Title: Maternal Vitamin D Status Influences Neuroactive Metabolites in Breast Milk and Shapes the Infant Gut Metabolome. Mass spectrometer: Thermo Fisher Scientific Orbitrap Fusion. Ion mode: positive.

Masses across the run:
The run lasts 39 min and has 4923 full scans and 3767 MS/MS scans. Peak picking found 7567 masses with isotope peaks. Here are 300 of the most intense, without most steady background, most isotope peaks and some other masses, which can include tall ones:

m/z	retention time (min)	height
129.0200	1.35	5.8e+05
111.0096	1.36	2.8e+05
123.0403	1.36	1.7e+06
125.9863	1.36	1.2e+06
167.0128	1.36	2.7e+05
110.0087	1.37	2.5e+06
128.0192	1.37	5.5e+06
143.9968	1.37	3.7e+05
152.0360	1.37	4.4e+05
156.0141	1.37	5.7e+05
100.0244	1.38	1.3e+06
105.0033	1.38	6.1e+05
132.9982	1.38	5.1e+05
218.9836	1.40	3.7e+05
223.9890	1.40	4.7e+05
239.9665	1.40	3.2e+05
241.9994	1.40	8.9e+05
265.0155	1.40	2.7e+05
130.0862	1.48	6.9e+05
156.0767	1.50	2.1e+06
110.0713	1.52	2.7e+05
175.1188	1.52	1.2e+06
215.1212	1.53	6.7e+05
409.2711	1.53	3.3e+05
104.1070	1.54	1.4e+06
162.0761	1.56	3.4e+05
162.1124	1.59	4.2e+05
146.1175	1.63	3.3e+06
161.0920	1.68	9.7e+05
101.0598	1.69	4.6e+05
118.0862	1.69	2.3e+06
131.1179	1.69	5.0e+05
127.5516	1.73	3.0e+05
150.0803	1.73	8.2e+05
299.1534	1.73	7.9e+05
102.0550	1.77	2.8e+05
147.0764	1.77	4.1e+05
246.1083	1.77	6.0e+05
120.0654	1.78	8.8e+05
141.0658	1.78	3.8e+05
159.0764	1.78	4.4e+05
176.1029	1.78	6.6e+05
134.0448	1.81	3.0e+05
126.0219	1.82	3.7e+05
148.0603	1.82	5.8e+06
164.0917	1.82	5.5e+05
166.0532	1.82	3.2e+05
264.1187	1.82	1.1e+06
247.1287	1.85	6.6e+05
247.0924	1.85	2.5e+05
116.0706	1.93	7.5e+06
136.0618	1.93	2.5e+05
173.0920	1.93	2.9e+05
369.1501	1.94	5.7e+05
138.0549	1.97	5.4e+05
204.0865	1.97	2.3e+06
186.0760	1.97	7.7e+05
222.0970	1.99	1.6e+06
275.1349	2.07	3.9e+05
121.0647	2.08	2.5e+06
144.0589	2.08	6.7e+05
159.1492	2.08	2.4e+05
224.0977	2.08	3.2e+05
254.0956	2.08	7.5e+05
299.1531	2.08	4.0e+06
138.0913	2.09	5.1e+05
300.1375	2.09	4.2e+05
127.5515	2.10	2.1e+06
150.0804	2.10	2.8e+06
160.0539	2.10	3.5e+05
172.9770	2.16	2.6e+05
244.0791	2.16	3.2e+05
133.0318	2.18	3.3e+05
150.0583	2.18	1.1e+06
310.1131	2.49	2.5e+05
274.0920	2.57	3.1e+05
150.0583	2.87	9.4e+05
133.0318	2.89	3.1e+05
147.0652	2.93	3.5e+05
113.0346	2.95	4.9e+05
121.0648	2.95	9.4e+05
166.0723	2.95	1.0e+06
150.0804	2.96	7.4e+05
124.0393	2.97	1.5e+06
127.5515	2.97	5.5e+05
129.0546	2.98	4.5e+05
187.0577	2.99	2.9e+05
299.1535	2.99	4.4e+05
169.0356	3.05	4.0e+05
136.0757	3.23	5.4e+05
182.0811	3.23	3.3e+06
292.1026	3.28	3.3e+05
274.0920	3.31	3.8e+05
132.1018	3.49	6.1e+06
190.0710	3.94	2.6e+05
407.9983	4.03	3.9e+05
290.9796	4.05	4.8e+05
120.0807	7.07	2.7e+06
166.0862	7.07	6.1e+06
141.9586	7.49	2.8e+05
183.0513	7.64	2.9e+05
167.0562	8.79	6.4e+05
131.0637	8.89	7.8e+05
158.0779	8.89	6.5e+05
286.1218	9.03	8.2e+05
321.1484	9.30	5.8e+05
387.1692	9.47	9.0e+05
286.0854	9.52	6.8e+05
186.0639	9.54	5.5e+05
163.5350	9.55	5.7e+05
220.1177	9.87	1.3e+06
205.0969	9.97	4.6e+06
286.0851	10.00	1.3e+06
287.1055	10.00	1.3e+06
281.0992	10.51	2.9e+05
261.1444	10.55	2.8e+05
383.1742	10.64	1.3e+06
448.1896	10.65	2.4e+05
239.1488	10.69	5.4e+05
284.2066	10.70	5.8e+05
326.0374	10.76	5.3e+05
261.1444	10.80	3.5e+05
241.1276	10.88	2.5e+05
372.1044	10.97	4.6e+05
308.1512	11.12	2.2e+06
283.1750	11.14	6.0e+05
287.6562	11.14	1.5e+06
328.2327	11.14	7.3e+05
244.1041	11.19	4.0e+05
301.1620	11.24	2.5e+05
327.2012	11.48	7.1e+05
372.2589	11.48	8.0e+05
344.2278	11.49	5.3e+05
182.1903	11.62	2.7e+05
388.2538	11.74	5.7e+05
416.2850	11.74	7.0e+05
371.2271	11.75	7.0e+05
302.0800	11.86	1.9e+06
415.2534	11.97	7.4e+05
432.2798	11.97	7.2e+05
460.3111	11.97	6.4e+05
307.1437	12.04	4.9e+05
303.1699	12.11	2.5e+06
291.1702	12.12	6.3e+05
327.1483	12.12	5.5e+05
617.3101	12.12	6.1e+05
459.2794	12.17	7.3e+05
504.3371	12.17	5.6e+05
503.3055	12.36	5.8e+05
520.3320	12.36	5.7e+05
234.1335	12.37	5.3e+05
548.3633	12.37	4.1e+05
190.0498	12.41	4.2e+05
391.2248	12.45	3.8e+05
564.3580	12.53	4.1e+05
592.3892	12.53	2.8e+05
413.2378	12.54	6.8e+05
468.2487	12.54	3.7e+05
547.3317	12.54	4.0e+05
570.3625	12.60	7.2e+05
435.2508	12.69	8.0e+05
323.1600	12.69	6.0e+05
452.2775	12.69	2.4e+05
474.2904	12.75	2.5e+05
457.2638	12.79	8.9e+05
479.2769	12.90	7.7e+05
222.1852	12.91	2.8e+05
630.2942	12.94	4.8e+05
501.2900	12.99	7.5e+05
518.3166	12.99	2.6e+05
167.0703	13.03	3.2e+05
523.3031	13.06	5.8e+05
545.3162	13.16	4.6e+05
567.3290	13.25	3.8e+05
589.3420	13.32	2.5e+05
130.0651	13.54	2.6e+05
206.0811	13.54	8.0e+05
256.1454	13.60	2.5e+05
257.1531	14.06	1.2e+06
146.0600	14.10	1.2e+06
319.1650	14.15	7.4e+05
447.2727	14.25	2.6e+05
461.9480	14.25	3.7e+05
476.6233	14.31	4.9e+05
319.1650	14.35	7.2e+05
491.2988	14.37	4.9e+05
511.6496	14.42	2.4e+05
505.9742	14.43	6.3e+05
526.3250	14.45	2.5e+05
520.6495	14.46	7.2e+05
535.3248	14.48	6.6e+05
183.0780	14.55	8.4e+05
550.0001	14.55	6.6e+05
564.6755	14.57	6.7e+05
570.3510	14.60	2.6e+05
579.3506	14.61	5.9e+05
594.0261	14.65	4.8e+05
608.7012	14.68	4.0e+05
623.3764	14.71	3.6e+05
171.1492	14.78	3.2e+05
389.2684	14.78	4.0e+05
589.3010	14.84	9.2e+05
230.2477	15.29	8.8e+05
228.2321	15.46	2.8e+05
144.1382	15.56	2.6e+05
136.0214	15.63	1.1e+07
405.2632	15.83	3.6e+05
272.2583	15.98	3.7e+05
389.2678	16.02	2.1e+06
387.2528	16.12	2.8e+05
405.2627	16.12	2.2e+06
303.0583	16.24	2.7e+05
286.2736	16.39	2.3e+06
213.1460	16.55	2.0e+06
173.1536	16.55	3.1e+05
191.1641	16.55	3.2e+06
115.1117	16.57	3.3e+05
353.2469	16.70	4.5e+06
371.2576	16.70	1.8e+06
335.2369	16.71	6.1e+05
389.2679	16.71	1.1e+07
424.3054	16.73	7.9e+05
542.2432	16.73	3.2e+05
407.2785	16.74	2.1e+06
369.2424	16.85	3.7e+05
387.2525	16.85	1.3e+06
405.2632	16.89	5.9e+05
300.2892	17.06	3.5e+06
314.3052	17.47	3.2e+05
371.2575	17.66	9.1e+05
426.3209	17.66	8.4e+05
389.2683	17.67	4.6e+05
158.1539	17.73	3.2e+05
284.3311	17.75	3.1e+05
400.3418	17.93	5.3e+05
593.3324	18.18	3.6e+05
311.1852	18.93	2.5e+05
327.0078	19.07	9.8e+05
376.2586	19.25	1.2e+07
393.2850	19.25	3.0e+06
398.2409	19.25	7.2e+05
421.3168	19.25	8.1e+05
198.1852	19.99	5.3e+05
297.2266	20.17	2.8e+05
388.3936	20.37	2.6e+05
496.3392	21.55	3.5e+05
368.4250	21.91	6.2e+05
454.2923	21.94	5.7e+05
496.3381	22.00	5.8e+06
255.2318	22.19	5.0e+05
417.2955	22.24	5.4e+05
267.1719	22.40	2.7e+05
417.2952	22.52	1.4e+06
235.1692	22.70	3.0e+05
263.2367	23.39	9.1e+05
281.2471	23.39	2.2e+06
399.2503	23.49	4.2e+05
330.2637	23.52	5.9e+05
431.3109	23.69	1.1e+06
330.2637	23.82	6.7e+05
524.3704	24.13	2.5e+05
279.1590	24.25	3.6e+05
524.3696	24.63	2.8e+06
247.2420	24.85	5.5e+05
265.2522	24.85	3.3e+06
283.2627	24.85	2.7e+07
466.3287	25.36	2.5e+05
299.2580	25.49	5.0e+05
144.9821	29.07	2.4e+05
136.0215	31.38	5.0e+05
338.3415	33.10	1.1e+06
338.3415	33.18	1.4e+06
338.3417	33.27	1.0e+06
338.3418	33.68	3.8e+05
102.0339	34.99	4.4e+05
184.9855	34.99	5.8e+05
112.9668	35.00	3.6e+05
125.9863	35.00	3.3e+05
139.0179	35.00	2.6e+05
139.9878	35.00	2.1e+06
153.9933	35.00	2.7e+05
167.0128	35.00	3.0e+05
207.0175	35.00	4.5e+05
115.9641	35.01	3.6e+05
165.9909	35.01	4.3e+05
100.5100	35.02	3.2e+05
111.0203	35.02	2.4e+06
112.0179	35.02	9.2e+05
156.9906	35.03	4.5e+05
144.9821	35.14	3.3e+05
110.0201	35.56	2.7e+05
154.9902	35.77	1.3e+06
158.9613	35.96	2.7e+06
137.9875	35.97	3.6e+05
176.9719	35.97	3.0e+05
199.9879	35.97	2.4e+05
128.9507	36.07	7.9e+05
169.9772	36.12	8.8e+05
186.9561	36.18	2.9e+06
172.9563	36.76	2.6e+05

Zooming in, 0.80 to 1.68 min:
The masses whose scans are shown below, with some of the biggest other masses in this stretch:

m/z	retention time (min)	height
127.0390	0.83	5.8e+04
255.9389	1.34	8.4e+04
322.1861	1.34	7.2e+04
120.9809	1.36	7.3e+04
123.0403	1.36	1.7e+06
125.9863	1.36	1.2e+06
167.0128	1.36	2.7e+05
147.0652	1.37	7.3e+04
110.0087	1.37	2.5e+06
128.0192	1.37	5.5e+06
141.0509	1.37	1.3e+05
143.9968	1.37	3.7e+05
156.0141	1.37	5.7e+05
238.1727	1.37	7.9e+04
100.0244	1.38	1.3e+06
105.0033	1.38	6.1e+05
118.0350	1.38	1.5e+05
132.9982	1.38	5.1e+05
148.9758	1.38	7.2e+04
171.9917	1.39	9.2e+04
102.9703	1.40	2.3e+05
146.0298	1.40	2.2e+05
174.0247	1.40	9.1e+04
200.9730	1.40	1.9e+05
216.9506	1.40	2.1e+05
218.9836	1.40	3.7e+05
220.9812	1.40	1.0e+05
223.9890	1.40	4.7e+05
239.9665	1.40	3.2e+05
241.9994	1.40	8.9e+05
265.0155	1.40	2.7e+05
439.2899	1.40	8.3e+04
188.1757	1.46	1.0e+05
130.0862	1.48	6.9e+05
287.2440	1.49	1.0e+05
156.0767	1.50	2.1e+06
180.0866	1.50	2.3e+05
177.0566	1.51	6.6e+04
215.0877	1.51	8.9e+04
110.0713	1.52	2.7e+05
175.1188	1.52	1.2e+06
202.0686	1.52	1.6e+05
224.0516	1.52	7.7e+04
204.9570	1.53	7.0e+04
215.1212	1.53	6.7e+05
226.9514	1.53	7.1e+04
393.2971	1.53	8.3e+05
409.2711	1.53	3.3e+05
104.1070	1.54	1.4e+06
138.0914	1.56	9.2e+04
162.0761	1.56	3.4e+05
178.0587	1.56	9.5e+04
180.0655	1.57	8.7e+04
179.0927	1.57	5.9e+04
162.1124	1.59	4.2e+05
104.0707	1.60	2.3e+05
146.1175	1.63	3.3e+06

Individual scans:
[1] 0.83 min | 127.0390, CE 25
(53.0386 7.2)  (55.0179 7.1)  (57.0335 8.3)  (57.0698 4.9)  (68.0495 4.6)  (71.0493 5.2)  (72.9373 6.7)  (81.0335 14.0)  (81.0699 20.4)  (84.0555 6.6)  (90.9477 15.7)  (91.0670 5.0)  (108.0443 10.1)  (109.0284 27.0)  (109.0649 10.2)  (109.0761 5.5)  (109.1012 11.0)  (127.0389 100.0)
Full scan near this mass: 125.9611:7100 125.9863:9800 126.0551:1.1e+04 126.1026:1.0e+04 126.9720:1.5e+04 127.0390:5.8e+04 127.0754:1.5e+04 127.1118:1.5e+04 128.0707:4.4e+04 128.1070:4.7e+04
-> The ion is C6H7O3+. The spectrum may be mixed.

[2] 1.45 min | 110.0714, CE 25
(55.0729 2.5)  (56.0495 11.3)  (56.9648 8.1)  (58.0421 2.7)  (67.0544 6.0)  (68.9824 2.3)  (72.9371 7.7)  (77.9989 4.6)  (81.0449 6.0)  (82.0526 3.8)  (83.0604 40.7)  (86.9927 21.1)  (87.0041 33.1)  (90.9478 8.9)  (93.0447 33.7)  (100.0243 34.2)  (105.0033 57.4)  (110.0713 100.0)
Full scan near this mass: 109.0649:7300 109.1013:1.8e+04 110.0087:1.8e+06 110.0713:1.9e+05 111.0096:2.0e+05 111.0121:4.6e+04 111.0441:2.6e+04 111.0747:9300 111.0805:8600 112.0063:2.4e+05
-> The ion is C5H8N3+. May be an in-source fragment. The spectrum may be mixed.

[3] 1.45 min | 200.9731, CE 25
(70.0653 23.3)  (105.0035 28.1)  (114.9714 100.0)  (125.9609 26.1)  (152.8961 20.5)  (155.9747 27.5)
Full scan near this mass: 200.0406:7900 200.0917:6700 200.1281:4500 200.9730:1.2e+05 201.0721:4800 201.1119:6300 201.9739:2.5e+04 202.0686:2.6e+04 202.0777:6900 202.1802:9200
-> Likely inorganic or metal-containing ion. Estimated probability 0.65.

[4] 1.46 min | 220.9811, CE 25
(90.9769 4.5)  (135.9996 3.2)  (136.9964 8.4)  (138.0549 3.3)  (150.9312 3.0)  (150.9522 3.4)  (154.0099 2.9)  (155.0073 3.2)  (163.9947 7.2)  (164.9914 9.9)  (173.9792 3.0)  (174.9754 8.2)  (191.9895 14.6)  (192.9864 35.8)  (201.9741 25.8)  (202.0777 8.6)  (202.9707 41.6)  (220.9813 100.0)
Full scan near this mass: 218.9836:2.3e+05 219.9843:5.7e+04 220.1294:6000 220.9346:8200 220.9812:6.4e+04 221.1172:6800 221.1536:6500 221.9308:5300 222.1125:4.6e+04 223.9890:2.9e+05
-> Precursor loses H2O to 202.9707, CO to 192.9864, CH2O2 to 174.9754.

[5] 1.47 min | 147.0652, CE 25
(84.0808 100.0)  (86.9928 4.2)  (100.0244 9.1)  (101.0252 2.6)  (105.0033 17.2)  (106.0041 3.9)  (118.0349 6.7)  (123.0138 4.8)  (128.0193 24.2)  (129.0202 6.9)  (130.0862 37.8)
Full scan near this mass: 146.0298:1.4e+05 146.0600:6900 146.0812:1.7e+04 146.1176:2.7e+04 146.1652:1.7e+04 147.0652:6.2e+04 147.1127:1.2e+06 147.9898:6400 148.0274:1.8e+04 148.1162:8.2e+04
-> Fragments with one fitting formula: 84.0808 C5H10N+. Possible markers: 84.0808 (lysine or pipecolate immonium). The spectrum may be mixed.

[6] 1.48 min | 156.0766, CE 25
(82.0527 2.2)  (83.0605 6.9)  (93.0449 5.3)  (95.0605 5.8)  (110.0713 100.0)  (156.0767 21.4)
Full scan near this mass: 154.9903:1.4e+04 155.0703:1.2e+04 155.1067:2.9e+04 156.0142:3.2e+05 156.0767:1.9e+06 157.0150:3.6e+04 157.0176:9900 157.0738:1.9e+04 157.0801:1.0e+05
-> histidine, C6H9N3O2, [M+H]+, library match (level 2). SMILES NC(Cc1cnc[nH]1)C(=O)O. Compound class: Organic acids and derivatives > Carboxylic acids and derivatives.
Peak assignments: 83.0605: C4H7N2+ (piece *Cc1cnc[nH]1) | 93.0449: C5H5N2+ | 95.0605: C5H7N2+ | 110.0713: C5H8N3+ histidine immonium | 156.0767: C6H10N3O2+ (precursor)

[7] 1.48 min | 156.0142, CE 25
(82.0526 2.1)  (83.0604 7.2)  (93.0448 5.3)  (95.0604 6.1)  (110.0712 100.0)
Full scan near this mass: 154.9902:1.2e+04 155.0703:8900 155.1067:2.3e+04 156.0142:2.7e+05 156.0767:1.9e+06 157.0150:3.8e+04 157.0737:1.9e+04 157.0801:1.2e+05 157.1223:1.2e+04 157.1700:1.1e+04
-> Probably not a sample metabolite as such: magnesium adduct ion, MgC4H6NO4+. Estimated probability 0.60. The spectrum may be mixed.

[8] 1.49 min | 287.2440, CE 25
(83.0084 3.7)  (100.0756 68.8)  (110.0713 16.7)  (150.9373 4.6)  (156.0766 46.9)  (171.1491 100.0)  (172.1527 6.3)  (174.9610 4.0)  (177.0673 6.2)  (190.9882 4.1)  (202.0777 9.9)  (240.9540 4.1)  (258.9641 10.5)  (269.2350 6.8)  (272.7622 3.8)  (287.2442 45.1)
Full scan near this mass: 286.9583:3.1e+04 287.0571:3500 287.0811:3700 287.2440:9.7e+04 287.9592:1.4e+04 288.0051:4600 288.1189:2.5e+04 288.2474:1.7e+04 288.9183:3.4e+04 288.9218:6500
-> Tentatively N1,N12-Diacetylspermine, CC(=O)NCCCNCCCCNCCCNC(C)=O (C14H30N4O2, [M+H]+). Estimated probability 0.69. Likely class: Carboximidic acids and derivatives.
Peak assignments: 100.0756: C5H10NO+ | 110.0713: C5H8N3+ | 156.0766: C6H10N3O2+ | 171.1491: C9H19N2O+ | 287.2442: C14H31N4O2+ (precursor)
Chance of each structure for C14H30N4O2 [M+H]+: N1,N12-Diacetylspermine, CC(=O)NCCCNCCCCNCCCNC(C)=O (69%) | not listed (31%)

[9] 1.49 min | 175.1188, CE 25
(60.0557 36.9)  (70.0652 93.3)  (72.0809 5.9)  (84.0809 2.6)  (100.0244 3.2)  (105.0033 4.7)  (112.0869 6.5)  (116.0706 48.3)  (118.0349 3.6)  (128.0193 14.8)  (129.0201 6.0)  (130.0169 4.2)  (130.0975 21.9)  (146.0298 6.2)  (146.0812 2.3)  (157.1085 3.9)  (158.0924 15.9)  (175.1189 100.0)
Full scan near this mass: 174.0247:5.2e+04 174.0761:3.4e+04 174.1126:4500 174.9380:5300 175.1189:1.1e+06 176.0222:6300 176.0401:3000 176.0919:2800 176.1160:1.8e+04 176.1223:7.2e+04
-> [M+H]+, C6H14N4O2, C(CNC(=N)N)CC(N)C(=O)O, Arginine [level 2].
Peak assignments: 70.0652: C4H8N+ | 72.0809: C4H10N+ | 112.0869: C5H10N3+ | 116.0706: C5H10NO2+ (piece *CCCC(N)C(=O)O) | 130.0975: C5H12N3O+ | 157.1085: C6H13N4O+ | 158.0924: C6H12N3O2+ | 175.1189: C6H15N4O2+ (precursor)

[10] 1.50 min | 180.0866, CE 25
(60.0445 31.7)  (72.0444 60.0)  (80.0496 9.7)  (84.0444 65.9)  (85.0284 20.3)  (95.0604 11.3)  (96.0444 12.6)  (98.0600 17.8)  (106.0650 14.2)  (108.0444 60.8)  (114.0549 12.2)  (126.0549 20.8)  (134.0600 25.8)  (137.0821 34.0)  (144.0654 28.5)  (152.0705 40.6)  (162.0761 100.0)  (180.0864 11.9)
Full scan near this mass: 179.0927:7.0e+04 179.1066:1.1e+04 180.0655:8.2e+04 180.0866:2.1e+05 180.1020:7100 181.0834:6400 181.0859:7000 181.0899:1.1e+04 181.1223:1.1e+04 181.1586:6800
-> Ion C6H14NO5+, likely [M+H]+ of C6H13NO5; structure open. Estimated probability 0.98.
Peak assignments: 60.0445: C2H6NO+ | 72.0444: C3H6NO+ | 80.0496: C5H6N+ | 84.0444: C4H6NO+ | 85.0284: C4H5O2+ | 96.0444: C5H6NO+ | 98.0600: C5H8NO+ | 108.0444: C6H6NO+ | 114.0549: C5H8NO2+ | 126.0549: C6H8NO2+ | 144.0654: C6H10NO3+ | 162.0761: C6H12NO4+ | 180.0864: C6H14NO5+ (precursor)
Chance of each structure for C6H13NO5 [M+H]+: 5-[(1S)-1,2-dihydroxyethyl]pyrrolidine-2,3,4-triol, OCC(O)C1NC(O)C(O)C1O (4%) | Glucosamine, NC1C(O)OC(CO)C(O)C1O (4%) | Nojirimycin, OCC1NC(O)C(O)C(O)C1O (4%) | 2-amino-3,4,5,6-tetrahydroxyhexanal, NC(C=O)C(O)C(O)C(O)CO (3%) | not listed (85%)

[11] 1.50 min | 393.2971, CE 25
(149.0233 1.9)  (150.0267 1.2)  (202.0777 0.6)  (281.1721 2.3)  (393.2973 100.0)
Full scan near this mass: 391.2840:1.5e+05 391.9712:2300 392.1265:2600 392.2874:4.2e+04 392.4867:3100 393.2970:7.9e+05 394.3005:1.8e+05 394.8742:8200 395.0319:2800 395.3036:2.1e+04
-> Ion C22H42NaO4+, likely [M+Na]+ of C22H42O4; structure open.

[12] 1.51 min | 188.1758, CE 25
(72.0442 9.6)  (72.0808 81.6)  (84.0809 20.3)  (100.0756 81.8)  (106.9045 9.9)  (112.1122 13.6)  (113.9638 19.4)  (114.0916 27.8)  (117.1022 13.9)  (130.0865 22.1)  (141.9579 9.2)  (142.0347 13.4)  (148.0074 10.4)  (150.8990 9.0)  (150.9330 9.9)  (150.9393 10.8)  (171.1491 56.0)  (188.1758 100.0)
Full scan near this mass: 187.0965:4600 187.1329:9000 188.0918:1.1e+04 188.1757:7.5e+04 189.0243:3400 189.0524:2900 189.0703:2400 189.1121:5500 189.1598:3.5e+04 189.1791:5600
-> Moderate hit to N1-Acetylspermidine, O=C(C)NCCCNCCCCN; C9H21N3O as [M+H]+. The formula is firmer than the structure. (Organic acids and derivatives / Carboximidic acids and derivatives).
Peak assignments: 72.0442: C3H6NO+ | 72.0808: C4H10N+ | 84.0809: C5H10N+ | 100.0756: C5H10NO+ | 112.1122: C7H14N+ | 114.0916: C6H12NO+ | 117.1022: C5H13N2O+ | 171.1491: C9H19N2O+ | 188.1758: C9H22N3O+ (precursor)

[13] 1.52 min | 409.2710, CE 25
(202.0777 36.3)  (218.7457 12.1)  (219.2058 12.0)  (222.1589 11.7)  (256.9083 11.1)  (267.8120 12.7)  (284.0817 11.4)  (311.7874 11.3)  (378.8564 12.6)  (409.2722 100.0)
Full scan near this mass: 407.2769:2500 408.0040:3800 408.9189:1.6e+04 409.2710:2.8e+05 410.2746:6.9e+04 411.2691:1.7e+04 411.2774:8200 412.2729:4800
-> The ion is C22H42KO4+. This ion alone may not settle the call.

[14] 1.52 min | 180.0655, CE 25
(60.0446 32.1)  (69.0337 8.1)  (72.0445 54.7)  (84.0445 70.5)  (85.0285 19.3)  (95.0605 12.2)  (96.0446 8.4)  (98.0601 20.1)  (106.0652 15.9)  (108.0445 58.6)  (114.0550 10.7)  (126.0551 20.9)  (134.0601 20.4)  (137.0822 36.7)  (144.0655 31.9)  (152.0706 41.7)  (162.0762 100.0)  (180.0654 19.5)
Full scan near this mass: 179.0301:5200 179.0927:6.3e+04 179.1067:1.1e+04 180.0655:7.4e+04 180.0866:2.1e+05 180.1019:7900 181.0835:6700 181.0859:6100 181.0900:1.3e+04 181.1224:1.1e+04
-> Ion formula probably C9H10NO3+. This scan alone may not settle the call. Estimated probability 0.83. The spectrum may be mixed.
Peak assignments: 60.0446: C2H6NO+ | 69.0337: C4H5O+ | 72.0445: C3H6NO+ | 84.0445: C4H6NO+ | 85.0285: C4H5O2+ | 96.0446: C5H6NO+ | 98.0601: C5H8NO+ | 106.0652: C7H8N+ | 108.0445: C6H6NO+ | 114.0550: C5H8NO2+ | 126.0551: C6H8NO2+ | 134.0601: C8H8NO+ | 152.0706: C8H10NO2+ | 180.0654: C9H10NO3+ (precursor)
Chance of each structure for C9H9NO3 [M+H]+: Adrenochrome, CN1CC(O)C2=CC(=O)C(=O)C=C21 (24%) | not listed (76%)

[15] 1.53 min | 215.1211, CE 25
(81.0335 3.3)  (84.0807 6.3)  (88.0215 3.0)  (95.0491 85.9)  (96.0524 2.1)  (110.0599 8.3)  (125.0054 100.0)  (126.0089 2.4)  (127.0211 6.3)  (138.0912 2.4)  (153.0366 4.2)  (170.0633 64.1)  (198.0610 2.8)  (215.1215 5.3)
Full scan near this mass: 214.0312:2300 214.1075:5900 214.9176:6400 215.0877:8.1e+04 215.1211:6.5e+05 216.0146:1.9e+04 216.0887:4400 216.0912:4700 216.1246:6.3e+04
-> The ion is C10H19N2OS+. Estimated probability 0.97.
Peak assignments: 84.0807: C5H10N+ | 95.0491: C6H7O+ | 110.0599: C6H8NO+ | 127.0211: C6H7OS+ | 170.0633: C8H12NOS+ | 215.1215: C10H19N2OS+ (precursor)

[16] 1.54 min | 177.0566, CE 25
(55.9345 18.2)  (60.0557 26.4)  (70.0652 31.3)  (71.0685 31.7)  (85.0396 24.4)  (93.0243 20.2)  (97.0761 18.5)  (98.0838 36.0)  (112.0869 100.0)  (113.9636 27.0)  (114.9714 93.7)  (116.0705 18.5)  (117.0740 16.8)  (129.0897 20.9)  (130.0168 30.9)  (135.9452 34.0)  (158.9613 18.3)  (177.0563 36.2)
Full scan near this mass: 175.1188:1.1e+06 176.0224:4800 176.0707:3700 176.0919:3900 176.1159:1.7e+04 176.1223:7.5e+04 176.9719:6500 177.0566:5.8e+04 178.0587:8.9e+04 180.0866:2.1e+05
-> Fragments with one fitting formula: 116.0705 C5H10NO2+, 112.0869 C5H10N3+, 97.0761 C5H9N2+.

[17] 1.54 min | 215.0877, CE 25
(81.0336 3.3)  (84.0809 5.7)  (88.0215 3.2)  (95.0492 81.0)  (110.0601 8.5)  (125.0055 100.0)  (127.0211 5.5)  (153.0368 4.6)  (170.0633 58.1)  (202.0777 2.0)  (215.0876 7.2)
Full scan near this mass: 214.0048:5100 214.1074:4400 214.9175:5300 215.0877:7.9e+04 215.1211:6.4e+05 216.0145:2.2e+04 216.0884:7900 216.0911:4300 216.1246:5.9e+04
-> Not annotated. The spectrum may be mixed.

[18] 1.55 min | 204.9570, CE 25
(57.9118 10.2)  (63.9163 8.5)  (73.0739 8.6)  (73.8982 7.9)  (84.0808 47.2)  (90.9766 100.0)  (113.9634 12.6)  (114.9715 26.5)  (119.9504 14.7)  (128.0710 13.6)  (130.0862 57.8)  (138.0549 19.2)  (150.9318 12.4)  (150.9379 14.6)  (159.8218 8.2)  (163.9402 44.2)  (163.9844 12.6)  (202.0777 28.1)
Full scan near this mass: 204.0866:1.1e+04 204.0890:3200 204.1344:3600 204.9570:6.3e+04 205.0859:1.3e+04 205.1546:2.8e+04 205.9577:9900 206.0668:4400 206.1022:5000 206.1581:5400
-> Likely inorganic or metal-containing ion. Estimated probability 0.65.

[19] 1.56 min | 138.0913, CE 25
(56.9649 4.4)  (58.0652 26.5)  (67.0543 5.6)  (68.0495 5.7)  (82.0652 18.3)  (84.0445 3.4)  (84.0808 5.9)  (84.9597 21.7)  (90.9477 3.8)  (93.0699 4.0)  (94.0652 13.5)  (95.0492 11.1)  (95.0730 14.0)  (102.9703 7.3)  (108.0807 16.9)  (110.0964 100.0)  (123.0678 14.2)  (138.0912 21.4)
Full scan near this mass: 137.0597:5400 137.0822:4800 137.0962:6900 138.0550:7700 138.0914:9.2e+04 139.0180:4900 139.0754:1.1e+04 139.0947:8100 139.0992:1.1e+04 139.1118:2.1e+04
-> The ion is C8H12NO+. Estimated probability 1.00.
Peak assignments: 58.0652: C3H8N+ | 67.0543: C5H7+ | 68.0495: C4H6N+ | 82.0652: C5H8N+ | 84.0808: C5H10N+ | 94.0652: C6H8N+ | 95.0492: C6H7O+ | 108.0807: C7H10N+ | 110.0964: C7H12N+ | 123.0678: C7H9NO+• | 138.0912: C8H12NO+ (precursor)

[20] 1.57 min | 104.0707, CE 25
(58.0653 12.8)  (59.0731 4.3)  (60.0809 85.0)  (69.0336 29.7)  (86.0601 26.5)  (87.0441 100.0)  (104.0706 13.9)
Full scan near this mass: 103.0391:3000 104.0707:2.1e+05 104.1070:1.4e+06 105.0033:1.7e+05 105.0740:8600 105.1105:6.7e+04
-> Tentatively gamma-Aminobutyric acid, NCCCC(=O)O (C4H9NO2, [M+H]+). Estimated probability 0.58. The spectrum may be mixed.
Peak assignments: 58.0653: C3H8N+ | 60.0809: C3H10N+ | 69.0336: C4H5O+ | 86.0601: C4H8NO+ | 87.0441: C4H7O2+ | 104.0706: C4H10NO2+ (precursor)
Chance of each structure for C4H9NO2 [M+H]+: gamma-Aminobutyric acid, NCCCC(=O)O (58%) | 3-Aminobutanoic acid, CC(N)CC(=O)O (4%) | not listed (38%)

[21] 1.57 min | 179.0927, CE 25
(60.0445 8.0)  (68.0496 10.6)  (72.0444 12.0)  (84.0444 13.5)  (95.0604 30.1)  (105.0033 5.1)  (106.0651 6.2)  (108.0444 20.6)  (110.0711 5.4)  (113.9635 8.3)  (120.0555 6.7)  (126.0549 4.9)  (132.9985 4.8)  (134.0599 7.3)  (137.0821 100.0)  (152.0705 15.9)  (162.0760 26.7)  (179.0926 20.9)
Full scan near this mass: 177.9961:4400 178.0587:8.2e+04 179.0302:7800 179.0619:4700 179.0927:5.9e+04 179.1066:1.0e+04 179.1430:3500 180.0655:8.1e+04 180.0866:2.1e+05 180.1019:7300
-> Ion formula probably C8H11N4O+. Estimated probability 0.53.
Peak assignments: 60.0445: C2H6NO+ | 68.0496: C4H6N+ | 72.0444: C3H6NO+ | 84.0444: C4H6NO+ | 95.0604: C5H7N2+ | 106.0651: C7H8N+ | 108.0444: C6H6NO+ | 110.0711: C5H8N3+ | 120.0555: C6H6N3+ | 137.0821: C6H9N4+ | 179.0926: C8H11N4O+ (precursor)

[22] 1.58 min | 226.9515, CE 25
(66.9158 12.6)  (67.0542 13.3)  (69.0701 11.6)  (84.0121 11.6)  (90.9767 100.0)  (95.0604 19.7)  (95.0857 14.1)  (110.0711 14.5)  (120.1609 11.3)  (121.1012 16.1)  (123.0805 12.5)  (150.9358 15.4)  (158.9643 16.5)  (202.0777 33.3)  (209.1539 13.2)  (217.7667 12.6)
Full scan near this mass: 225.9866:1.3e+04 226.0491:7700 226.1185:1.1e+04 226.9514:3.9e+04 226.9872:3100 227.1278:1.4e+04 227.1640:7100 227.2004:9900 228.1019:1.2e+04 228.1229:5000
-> Likely salt cluster ion. This scan alone may not settle the call. Estimated probability 0.95. The spectrum may be mixed.

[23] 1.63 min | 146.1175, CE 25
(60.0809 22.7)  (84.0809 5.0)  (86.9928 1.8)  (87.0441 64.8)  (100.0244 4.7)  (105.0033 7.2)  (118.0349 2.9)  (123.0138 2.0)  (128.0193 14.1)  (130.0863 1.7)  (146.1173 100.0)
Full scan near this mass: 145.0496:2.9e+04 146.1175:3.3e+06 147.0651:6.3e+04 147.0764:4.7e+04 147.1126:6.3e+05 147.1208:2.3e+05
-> The ion is C7H16NO2+. Estimated probability 1.00.
Peak assignments: 60.0809: C3H10N+ | 84.0809: C5H10N+ | 87.0441: C4H7O2+ | 146.1173: C7H16NO2+ (precursor)
Chance of each structure for C7H16NO2 [M]+: Acetylcholine, CC(=O)OCC[N+](C)(C)C (36%) | 1-acetyloxyethyl(trimethyl)azanium, CC(=O)OC(C)[N+](C)(C)C (3%) | 2-formyloxypropyl(trimethyl)azanium, CC(C[N+](C)(C)C)OC=O (3%) | Deoxycarnitine, C[N+](C)(C)CCCC(=O)O (3%) | not listed (55%)

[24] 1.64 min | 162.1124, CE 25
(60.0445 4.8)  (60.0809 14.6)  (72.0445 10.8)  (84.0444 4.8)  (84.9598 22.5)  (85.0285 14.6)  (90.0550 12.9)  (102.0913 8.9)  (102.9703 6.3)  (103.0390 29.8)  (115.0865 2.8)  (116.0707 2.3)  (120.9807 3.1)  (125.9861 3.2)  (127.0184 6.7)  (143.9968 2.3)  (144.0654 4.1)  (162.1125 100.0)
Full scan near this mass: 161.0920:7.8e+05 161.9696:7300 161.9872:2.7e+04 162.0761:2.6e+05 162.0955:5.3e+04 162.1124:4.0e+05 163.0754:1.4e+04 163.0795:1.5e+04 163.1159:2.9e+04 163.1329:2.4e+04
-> The ion is C7H16NO3+. Estimated probability 1.00.
Peak assignments: 60.0445: C2H6NO+ | 60.0809: C3H10N+ | 72.0445: C3H6NO+ | 84.0444: C4H6NO+ | 85.0285: C4H5O2+ | 90.0550: C3H8NO2+ | 102.0913: C5H12NO+ | 103.0390: C4H7O3+ | 116.0707: C5H10NO2+ | 162.1125: C7H16NO3+ (precursor)

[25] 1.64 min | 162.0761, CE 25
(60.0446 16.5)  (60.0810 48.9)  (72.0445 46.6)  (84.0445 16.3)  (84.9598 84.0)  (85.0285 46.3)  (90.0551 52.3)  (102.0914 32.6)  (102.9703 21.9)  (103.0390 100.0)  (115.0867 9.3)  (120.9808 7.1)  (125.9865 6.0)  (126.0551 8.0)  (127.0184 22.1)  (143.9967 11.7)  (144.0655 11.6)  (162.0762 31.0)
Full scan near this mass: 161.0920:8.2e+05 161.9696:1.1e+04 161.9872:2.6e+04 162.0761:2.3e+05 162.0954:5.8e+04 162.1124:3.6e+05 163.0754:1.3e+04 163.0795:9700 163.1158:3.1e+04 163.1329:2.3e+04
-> Comes out with scan 10, and together they fit one molecule, C6H13NO5, as [M+H]+ there and [M+H-H2O]+ here. So this ion is probably C6H12NO4+.
Peak assignments: 60.0446: C2H6NO+ | 60.0810: C3H10N+ | 72.0445: C3H6NO+ | 84.0445: C4H6NO+ | 85.0285: C4H5O2+ | 90.0551: C3H8NO2+ | 103.0390: C4H7O3+ | 126.0551: C6H8NO2+ | 144.0655: C6H10NO3+ | 162.0762: C6H12NO4+ (precursor)

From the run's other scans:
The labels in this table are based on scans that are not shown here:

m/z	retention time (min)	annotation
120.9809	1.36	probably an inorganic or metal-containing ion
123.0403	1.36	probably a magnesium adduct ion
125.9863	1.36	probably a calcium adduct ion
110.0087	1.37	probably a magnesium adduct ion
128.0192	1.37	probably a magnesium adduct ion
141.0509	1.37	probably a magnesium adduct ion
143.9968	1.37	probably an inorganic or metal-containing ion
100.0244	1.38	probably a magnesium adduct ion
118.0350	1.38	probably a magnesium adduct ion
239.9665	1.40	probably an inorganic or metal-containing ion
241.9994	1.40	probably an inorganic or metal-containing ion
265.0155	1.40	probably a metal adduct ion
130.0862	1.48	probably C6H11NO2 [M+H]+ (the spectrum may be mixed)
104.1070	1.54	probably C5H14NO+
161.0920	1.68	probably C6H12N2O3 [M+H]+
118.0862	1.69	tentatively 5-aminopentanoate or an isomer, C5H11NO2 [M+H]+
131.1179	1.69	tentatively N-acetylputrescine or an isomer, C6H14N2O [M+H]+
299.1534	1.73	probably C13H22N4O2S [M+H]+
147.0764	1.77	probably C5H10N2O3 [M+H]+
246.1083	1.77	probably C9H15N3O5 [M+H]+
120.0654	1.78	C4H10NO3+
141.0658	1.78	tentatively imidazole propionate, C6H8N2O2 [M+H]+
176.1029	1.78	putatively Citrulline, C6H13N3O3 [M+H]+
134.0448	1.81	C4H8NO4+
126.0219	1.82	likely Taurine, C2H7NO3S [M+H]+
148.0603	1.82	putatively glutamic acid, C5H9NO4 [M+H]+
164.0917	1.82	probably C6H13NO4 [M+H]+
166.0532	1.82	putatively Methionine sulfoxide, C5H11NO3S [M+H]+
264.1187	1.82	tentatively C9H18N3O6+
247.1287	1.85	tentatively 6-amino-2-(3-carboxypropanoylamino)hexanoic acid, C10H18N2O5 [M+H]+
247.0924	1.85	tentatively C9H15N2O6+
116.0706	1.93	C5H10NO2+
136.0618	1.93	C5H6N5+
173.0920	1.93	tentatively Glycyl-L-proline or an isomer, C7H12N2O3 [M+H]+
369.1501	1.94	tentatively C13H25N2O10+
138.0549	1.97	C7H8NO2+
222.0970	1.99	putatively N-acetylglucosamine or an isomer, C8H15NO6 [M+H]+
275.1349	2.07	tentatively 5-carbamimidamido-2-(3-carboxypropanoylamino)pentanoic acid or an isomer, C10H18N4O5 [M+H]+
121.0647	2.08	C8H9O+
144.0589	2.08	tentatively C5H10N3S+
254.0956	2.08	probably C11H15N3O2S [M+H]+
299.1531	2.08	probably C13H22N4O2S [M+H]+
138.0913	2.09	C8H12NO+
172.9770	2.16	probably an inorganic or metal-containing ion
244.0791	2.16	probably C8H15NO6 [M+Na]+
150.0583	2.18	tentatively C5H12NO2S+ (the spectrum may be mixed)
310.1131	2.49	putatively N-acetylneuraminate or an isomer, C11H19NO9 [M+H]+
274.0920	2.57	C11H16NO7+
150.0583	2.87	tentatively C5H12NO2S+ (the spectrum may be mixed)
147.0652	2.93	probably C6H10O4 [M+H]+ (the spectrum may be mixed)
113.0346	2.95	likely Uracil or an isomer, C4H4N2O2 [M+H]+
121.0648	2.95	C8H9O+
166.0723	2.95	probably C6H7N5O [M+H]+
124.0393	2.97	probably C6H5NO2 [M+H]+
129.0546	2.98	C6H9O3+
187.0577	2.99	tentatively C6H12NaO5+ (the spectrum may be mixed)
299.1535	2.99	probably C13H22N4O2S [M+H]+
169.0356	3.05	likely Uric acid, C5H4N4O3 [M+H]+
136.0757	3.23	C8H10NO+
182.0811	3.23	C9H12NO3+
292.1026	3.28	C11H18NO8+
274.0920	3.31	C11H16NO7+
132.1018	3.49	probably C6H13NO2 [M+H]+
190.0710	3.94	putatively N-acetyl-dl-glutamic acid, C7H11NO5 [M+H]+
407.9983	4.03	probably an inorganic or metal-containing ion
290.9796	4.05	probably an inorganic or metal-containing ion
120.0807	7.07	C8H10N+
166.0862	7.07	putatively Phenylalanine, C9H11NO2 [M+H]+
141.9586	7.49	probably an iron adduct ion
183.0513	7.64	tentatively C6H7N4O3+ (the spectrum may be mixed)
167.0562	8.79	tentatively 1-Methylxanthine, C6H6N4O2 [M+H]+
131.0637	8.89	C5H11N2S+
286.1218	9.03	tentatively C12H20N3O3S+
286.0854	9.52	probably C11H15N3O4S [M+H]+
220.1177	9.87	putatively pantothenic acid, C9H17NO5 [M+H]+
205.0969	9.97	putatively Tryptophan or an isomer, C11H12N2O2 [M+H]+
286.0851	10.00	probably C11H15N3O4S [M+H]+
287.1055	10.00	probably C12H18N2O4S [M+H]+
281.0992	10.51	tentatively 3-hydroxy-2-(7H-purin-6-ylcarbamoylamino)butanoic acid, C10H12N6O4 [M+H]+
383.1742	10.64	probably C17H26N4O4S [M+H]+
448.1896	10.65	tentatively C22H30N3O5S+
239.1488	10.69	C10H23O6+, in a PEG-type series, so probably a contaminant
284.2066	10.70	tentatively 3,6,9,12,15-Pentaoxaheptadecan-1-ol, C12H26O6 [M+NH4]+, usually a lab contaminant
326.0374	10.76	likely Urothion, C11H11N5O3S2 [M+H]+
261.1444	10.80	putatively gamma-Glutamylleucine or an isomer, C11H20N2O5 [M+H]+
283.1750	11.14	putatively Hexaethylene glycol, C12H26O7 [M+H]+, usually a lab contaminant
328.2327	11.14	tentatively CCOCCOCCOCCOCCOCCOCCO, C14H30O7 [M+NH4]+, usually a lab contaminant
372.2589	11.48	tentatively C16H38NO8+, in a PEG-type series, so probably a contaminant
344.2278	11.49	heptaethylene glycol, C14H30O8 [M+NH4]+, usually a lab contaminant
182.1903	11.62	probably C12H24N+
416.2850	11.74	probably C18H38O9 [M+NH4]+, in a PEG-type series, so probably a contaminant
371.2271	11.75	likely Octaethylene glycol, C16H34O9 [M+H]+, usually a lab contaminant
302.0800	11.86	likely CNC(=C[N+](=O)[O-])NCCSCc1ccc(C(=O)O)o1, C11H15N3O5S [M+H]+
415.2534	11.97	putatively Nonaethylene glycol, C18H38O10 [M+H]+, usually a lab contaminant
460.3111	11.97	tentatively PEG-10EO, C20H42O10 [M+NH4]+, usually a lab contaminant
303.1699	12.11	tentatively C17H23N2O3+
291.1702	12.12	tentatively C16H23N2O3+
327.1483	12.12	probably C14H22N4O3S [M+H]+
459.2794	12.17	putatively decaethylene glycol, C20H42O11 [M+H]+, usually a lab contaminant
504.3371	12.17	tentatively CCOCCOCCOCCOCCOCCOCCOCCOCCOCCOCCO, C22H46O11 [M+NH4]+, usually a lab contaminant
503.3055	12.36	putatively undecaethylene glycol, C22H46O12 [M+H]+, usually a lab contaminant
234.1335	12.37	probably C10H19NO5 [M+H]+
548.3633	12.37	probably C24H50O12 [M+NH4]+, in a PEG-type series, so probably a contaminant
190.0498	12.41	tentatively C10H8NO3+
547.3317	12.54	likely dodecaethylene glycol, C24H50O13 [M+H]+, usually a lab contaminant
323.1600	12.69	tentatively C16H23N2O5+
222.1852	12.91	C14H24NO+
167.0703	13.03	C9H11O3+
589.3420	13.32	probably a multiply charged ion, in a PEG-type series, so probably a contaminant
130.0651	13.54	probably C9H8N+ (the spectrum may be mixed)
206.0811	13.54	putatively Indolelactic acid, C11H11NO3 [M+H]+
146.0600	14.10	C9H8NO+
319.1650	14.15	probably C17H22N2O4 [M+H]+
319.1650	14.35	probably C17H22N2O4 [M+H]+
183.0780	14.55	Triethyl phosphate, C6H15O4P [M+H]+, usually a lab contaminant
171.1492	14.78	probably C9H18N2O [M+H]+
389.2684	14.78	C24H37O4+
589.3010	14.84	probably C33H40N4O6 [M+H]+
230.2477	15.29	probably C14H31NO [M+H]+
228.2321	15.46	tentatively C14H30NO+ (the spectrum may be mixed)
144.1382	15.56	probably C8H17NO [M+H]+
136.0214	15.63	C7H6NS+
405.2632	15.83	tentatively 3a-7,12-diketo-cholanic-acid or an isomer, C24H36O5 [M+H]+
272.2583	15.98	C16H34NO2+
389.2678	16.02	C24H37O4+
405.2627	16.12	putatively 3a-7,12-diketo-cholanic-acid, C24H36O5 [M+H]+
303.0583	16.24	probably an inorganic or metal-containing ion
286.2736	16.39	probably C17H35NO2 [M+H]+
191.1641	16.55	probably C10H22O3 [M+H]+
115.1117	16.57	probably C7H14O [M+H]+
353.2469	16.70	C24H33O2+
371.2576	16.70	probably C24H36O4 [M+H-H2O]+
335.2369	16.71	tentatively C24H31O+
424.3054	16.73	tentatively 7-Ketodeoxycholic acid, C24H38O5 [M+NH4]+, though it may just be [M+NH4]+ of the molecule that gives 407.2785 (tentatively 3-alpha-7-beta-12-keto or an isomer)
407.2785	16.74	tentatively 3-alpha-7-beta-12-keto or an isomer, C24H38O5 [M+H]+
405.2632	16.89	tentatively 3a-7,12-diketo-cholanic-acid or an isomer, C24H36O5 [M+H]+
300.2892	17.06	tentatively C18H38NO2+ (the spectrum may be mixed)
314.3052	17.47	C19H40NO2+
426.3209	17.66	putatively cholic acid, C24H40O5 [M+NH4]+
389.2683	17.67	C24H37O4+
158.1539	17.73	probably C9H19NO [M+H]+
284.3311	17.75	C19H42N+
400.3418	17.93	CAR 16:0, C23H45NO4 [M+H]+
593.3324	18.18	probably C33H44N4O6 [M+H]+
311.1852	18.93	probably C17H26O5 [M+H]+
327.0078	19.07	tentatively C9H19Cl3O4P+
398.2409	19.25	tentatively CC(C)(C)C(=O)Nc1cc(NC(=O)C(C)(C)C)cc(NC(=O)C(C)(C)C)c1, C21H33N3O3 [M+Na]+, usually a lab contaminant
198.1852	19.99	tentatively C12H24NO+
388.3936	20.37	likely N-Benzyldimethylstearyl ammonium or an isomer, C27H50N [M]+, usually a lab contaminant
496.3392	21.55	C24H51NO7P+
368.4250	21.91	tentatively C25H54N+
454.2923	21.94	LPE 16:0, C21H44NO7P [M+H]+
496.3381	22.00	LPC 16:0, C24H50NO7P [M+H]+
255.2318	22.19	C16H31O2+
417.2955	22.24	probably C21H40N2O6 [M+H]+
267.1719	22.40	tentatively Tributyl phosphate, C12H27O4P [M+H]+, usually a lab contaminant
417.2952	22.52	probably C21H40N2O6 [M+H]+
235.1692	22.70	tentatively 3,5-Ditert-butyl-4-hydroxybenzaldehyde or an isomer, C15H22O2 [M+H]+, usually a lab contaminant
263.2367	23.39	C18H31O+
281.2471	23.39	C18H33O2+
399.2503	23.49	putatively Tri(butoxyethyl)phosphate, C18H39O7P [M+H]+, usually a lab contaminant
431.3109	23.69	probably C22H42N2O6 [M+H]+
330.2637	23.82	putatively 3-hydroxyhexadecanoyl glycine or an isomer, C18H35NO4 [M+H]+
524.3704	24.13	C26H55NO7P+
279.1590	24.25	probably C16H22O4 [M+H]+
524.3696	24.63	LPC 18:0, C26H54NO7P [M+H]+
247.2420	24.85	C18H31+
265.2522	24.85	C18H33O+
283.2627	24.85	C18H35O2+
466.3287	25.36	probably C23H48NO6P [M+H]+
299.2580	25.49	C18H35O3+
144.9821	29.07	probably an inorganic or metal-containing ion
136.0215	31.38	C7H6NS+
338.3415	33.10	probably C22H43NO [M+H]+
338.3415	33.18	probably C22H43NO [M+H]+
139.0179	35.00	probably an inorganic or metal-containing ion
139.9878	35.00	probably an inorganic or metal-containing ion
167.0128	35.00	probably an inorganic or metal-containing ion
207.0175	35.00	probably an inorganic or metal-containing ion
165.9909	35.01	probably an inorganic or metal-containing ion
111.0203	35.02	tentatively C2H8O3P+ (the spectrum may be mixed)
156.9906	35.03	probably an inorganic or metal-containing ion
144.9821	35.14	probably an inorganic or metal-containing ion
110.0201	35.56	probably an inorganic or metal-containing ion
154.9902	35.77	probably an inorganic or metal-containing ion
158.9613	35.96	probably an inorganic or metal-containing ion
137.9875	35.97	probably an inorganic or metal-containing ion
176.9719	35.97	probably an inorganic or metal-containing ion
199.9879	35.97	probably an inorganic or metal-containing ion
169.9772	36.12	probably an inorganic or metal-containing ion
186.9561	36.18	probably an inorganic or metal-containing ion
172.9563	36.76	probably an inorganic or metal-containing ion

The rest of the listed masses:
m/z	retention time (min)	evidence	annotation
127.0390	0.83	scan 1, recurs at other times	probably C6H7O3+ (the spectrum may be mixed) (perhaps background, or a peak's tail)
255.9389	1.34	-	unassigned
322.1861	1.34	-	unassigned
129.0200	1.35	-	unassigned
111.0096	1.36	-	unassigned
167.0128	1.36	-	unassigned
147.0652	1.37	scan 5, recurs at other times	unassigned (perhaps background, or a peak's tail)
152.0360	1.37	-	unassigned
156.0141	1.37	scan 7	probably a magnesium adduct ion
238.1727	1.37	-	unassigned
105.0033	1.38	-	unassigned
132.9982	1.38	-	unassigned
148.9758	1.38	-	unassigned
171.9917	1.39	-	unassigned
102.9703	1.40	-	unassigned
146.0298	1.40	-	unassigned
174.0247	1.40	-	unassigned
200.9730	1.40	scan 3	probably an inorganic or metal-containing ion
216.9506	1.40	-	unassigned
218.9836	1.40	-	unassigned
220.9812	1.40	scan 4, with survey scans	probably an isotope peak of 218.9836
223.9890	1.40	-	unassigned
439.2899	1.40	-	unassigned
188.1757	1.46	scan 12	tentatively N1-Acetylspermidine or an isomer, C9H21N3O [M+H]+
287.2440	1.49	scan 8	tentatively N1,N12-Diacetylspermine, C14H30N4O2 [M+H]+
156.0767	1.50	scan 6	putatively histidine, C6H9N3O2 [M+H]+
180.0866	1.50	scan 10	probably C6H13NO5 [M+H]+
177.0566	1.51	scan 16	unassigned
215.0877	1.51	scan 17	unassigned
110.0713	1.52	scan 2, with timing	C5H8N3+, probably an in-source fragment of the molecule that gives 156.0767 (putatively histidine)
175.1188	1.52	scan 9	putatively Arginine, C6H14N4O2 [M+H]+
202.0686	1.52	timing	probably [M+Na]+ of the molecule that gives 180.0866 (C6H13NO5)
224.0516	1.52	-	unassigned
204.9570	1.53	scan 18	probably an inorganic or metal-containing ion
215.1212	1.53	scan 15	C10H19N2OS+
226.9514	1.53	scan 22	probably a salt cluster ion
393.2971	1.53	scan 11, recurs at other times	probably C22H42O4 [M+Na]+ (perhaps background, or a peak's tail)
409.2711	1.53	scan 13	probably C22H42KO4+
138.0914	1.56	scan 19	C8H12NO+
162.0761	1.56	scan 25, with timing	probably [M+H-H2O]+ of the molecule that gives 180.0866 (C6H13NO5)
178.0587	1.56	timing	probably [M+Na]+ of the molecule that gives 156.0767 (putatively histidine)
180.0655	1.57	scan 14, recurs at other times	tentatively C9H10NO3+ (the spectrum may be mixed) (perhaps background, or a peak's tail)
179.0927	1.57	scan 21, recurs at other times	tentatively C8H11N4O+ (perhaps background, or a peak's tail)
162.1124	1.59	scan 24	C7H16NO3+
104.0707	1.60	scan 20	tentatively gamma-Aminobutyric acid, C4H9NO2 [M+H]+ (the spectrum may be mixed)
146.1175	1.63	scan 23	C7H16NO2+
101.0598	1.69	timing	probably [M+H-NH3]+ of the molecule that gives 118.0862 (tentatively 5-aminopentanoate or an isomer)
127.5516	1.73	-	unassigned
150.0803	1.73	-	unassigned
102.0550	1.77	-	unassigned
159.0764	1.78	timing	probably [M+H-NH3]+ of the molecule that gives 176.1029 (putatively Citrulline)
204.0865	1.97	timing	probably [M+H-H2O]+ of the molecule that gives 222.0970 (putatively N-acetylglucosamine or an isomer)
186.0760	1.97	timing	probably [M+H-2H2O]+ of the molecule that gives 222.0970 (putatively N-acetylglucosamine or an isomer)
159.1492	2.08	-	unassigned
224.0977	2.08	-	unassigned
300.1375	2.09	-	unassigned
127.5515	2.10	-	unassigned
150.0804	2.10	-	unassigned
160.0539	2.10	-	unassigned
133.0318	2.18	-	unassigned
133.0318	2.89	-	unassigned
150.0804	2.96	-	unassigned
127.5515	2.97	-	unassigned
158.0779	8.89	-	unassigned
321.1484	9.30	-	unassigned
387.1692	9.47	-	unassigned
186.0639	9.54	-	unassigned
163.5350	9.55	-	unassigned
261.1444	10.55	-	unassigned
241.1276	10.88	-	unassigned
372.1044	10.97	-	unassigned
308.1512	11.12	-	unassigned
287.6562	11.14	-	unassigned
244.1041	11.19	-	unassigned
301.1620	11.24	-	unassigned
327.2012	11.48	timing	probably [M+H]+ of the molecule that gives 344.2278 (heptaethylene glycol), usually a lab contaminant
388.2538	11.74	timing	probably [M+NH4]+ of the molecule that gives 371.2271 (likely Octaethylene glycol), usually a lab contaminant
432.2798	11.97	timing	probably [M+NH4]+ of the molecule that gives 415.2534 (putatively Nonaethylene glycol), usually a lab contaminant
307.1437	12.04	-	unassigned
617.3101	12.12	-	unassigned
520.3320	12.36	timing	probably [M+NH4]+ of the molecule that gives 503.3055 (putatively undecaethylene glycol), usually a lab contaminant
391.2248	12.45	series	probably an ethoxylated polymer, one of a series with steps of C2H4O
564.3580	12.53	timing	probably [M+NH4]+ of the molecule that gives 547.3317 (likely dodecaethylene glycol), usually a lab contaminant
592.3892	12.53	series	probably an ethoxylated polymer, one of a series with steps of C2H4O
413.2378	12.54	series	probably an ethoxylated polymer, one of a series with steps of C2H4O
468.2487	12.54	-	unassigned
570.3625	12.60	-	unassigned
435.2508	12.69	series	probably an ethoxylated polymer, one of a series with steps of C2H4O
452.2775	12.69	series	probably an ethoxylated polymer, one of a series with steps of C2H4O
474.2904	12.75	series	probably an ethoxylated polymer, one of a series with steps of C2H4O
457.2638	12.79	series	probably an ethoxylated polymer, one of a series with steps of C2H4O
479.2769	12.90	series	probably an ethoxylated polymer, one of a series with steps of C2H4O
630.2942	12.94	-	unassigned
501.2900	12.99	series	probably an ethoxylated polymer, one of a series with steps of C2H4O
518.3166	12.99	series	probably an ethoxylated polymer, one of a series with steps of C2H4O
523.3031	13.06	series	probably an ethoxylated polymer, one of a series with steps of C2H4O
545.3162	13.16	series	probably an ethoxylated polymer, one of a series with steps of C2H4O
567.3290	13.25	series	probably an ethoxylated polymer, one of a series with steps of C2H4O
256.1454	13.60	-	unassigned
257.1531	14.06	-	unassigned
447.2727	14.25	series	probably an ethoxylated polymer, one of a series with steps of C2H4O
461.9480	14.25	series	probably an ethoxylated polymer, one of a series with steps of C2H4O
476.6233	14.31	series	probably an ethoxylated polymer, one of a series with steps of C2H4O
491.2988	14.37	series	probably an ethoxylated polymer, one of a series with steps of C2H4O
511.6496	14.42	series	probably an ethoxylated polymer, one of a series with steps of C2H4O
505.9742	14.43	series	probably an ethoxylated polymer, one of a series with steps of C2H4O
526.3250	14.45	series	probably an ethoxylated polymer, one of a series with steps of C2H4O
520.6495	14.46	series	probably an ethoxylated polymer, one of a series with steps of C2H4O
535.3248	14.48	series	probably an ethoxylated polymer, one of a series with steps of C2H4O
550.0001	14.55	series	probably an ethoxylated polymer, one of a series with steps of C2H4O
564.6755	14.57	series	probably an ethoxylated polymer, one of a series with steps of C2H4O
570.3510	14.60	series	probably an ethoxylated polymer, one of a series with steps of C2H4O
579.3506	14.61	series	probably an ethoxylated polymer, one of a series with steps of C2H4O
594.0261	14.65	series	probably an ethoxylated polymer, one of a series with steps of C2H4O
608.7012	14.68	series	probably an ethoxylated polymer, one of a series with steps of C2H4O
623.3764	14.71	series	probably an ethoxylated polymer, one of a series with steps of C2H4O
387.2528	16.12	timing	probably [M+H-H2O]+ of the molecule that gives 405.2627 (putatively 3a-7,12-diketo-cholanic-acid)
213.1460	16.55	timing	probably [M+Na]+ of the molecule that gives 191.1641 (C10H22O3)
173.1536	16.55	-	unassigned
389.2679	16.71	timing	probably [M+H-H2O]+ of the molecule that gives 407.2785 (tentatively 3-alpha-7-beta-12-keto or an isomer)
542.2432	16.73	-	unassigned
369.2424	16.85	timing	probably [M+H-2H2O]+ of the molecule that gives 405.2632 (tentatively 3a-7,12-diketo-cholanic-acid or an isomer)
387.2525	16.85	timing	probably [M+H-H2O]+ of the molecule that gives 405.2632 (tentatively 3a-7,12-diketo-cholanic-acid or an isomer)
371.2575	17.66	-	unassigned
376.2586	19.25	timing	probably [M+H]+ of the molecule that gives 398.2409 (C21H33N3O3), usually a lab contaminant
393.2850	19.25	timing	probably [M+NH4]+ of the molecule that gives 398.2409 (C21H33N3O3), usually a lab contaminant
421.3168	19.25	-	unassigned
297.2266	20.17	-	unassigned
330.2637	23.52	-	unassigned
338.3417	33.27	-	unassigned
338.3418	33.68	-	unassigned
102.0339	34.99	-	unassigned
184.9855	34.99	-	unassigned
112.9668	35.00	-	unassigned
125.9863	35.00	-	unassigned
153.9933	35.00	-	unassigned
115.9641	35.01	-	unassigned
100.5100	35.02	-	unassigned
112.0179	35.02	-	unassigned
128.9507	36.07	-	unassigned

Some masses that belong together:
- At 1.50 min, 3 masses probably come from one molecule, putatively histidine (C6H9N3O2): 156.0767 [M+H]+, 178.0587 [M+Na]+ and 110.0713 fragment.
- At 1.50 min, 3 masses probably come from one molecule, C6H13NO5: 180.0866 [M+H]+, 202.0686 [M+Na]+ and 162.0761 [M+H-H2O]+.
- At 1.69 min, 2 masses probably come from one molecule, tentatively 5-aminopentanoate or an isomer (C5H11NO2): 118.0862 [M+H]+ and 101.0598 [M+H-NH3]+.
- At 1.78 min, 2 masses probably come from one molecule, putatively Citrulline (C6H13N3O3): 176.1029 [M+H]+ and 159.0764 [M+H-NH3]+.
- At 1.99 min, 3 masses probably come from one molecule, putatively N-acetylglucosamine or an isomer (C8H15NO6): 222.0970 [M+H]+, 204.0865 [M+H-H2O]+ and 186.0760 [M+H-2H2O]+.
- At 11.49 min, 2 masses probably come from one molecule, heptaethylene glycol (C14H30O8), usually a lab contaminant: 344.2278 [M+NH4]+ and 327.2012 [M+H]+.
- At 11.75 min, 2 masses probably come from one molecule, likely Octaethylene glycol (C16H34O9), usually a lab contaminant: 371.2271 [M+H]+ and 388.2538 [M+NH4]+.
- At 11.97 min, 2 masses probably come from one molecule, putatively Nonaethylene glycol (C18H38O10), usually a lab contaminant: 415.2534 [M+H]+ and 432.2798 [M+NH4]+.
- At 12.36 min, 2 masses probably come from one molecule, putatively undecaethylene glycol (C22H46O12), usually a lab contaminant: 503.3055 [M+H]+ and 520.3320 [M+NH4]+.
- At 12.54 min, 2 masses probably come from one molecule, likely dodecaethylene glycol (C24H50O13), usually a lab contaminant: 547.3317 [M+H]+ and 564.3580 [M+NH4]+.
- At 16.12 min, 2 masses probably come from one molecule, putatively 3a-7,12-diketo-cholanic-acid (C24H36O5): 405.2627 [M+H]+ and 387.2528 [M+H-H2O]+.
- At 16.55 min, 2 masses probably come from one molecule, C10H22O3: 191.1641 [M+H]+ and 213.1460 [M+Na]+.
- At 16.74 min, 2 masses probably come from one molecule, tentatively 3-alpha-7-beta-12-keto or an isomer (C24H38O5): 407.2785 [M+H]+ and 389.2679 [M+H-H2O]+.
- At 16.89 min, 3 masses probably come from one molecule, tentatively 3a-7,12-diketo-cholanic-acid or an isomer (C24H36O5): 405.2632 [M+H]+, 387.2525 [M+H-H2O]+ and 369.2424 [M+H-2H2O]+.
- At 19.25 min, 3 masses probably come from one molecule, tentatively CC(C)(C)C(=O)Nc1cc(NC(=O)C(C)(C)C)cc(NC(=O)C(C)(C)C)c1 (C21H33N3O3), usually a lab contaminant: 398.2409 [M+Na]+, 376.2586 [M+H]+ and 393.2850 [M+NH4]+.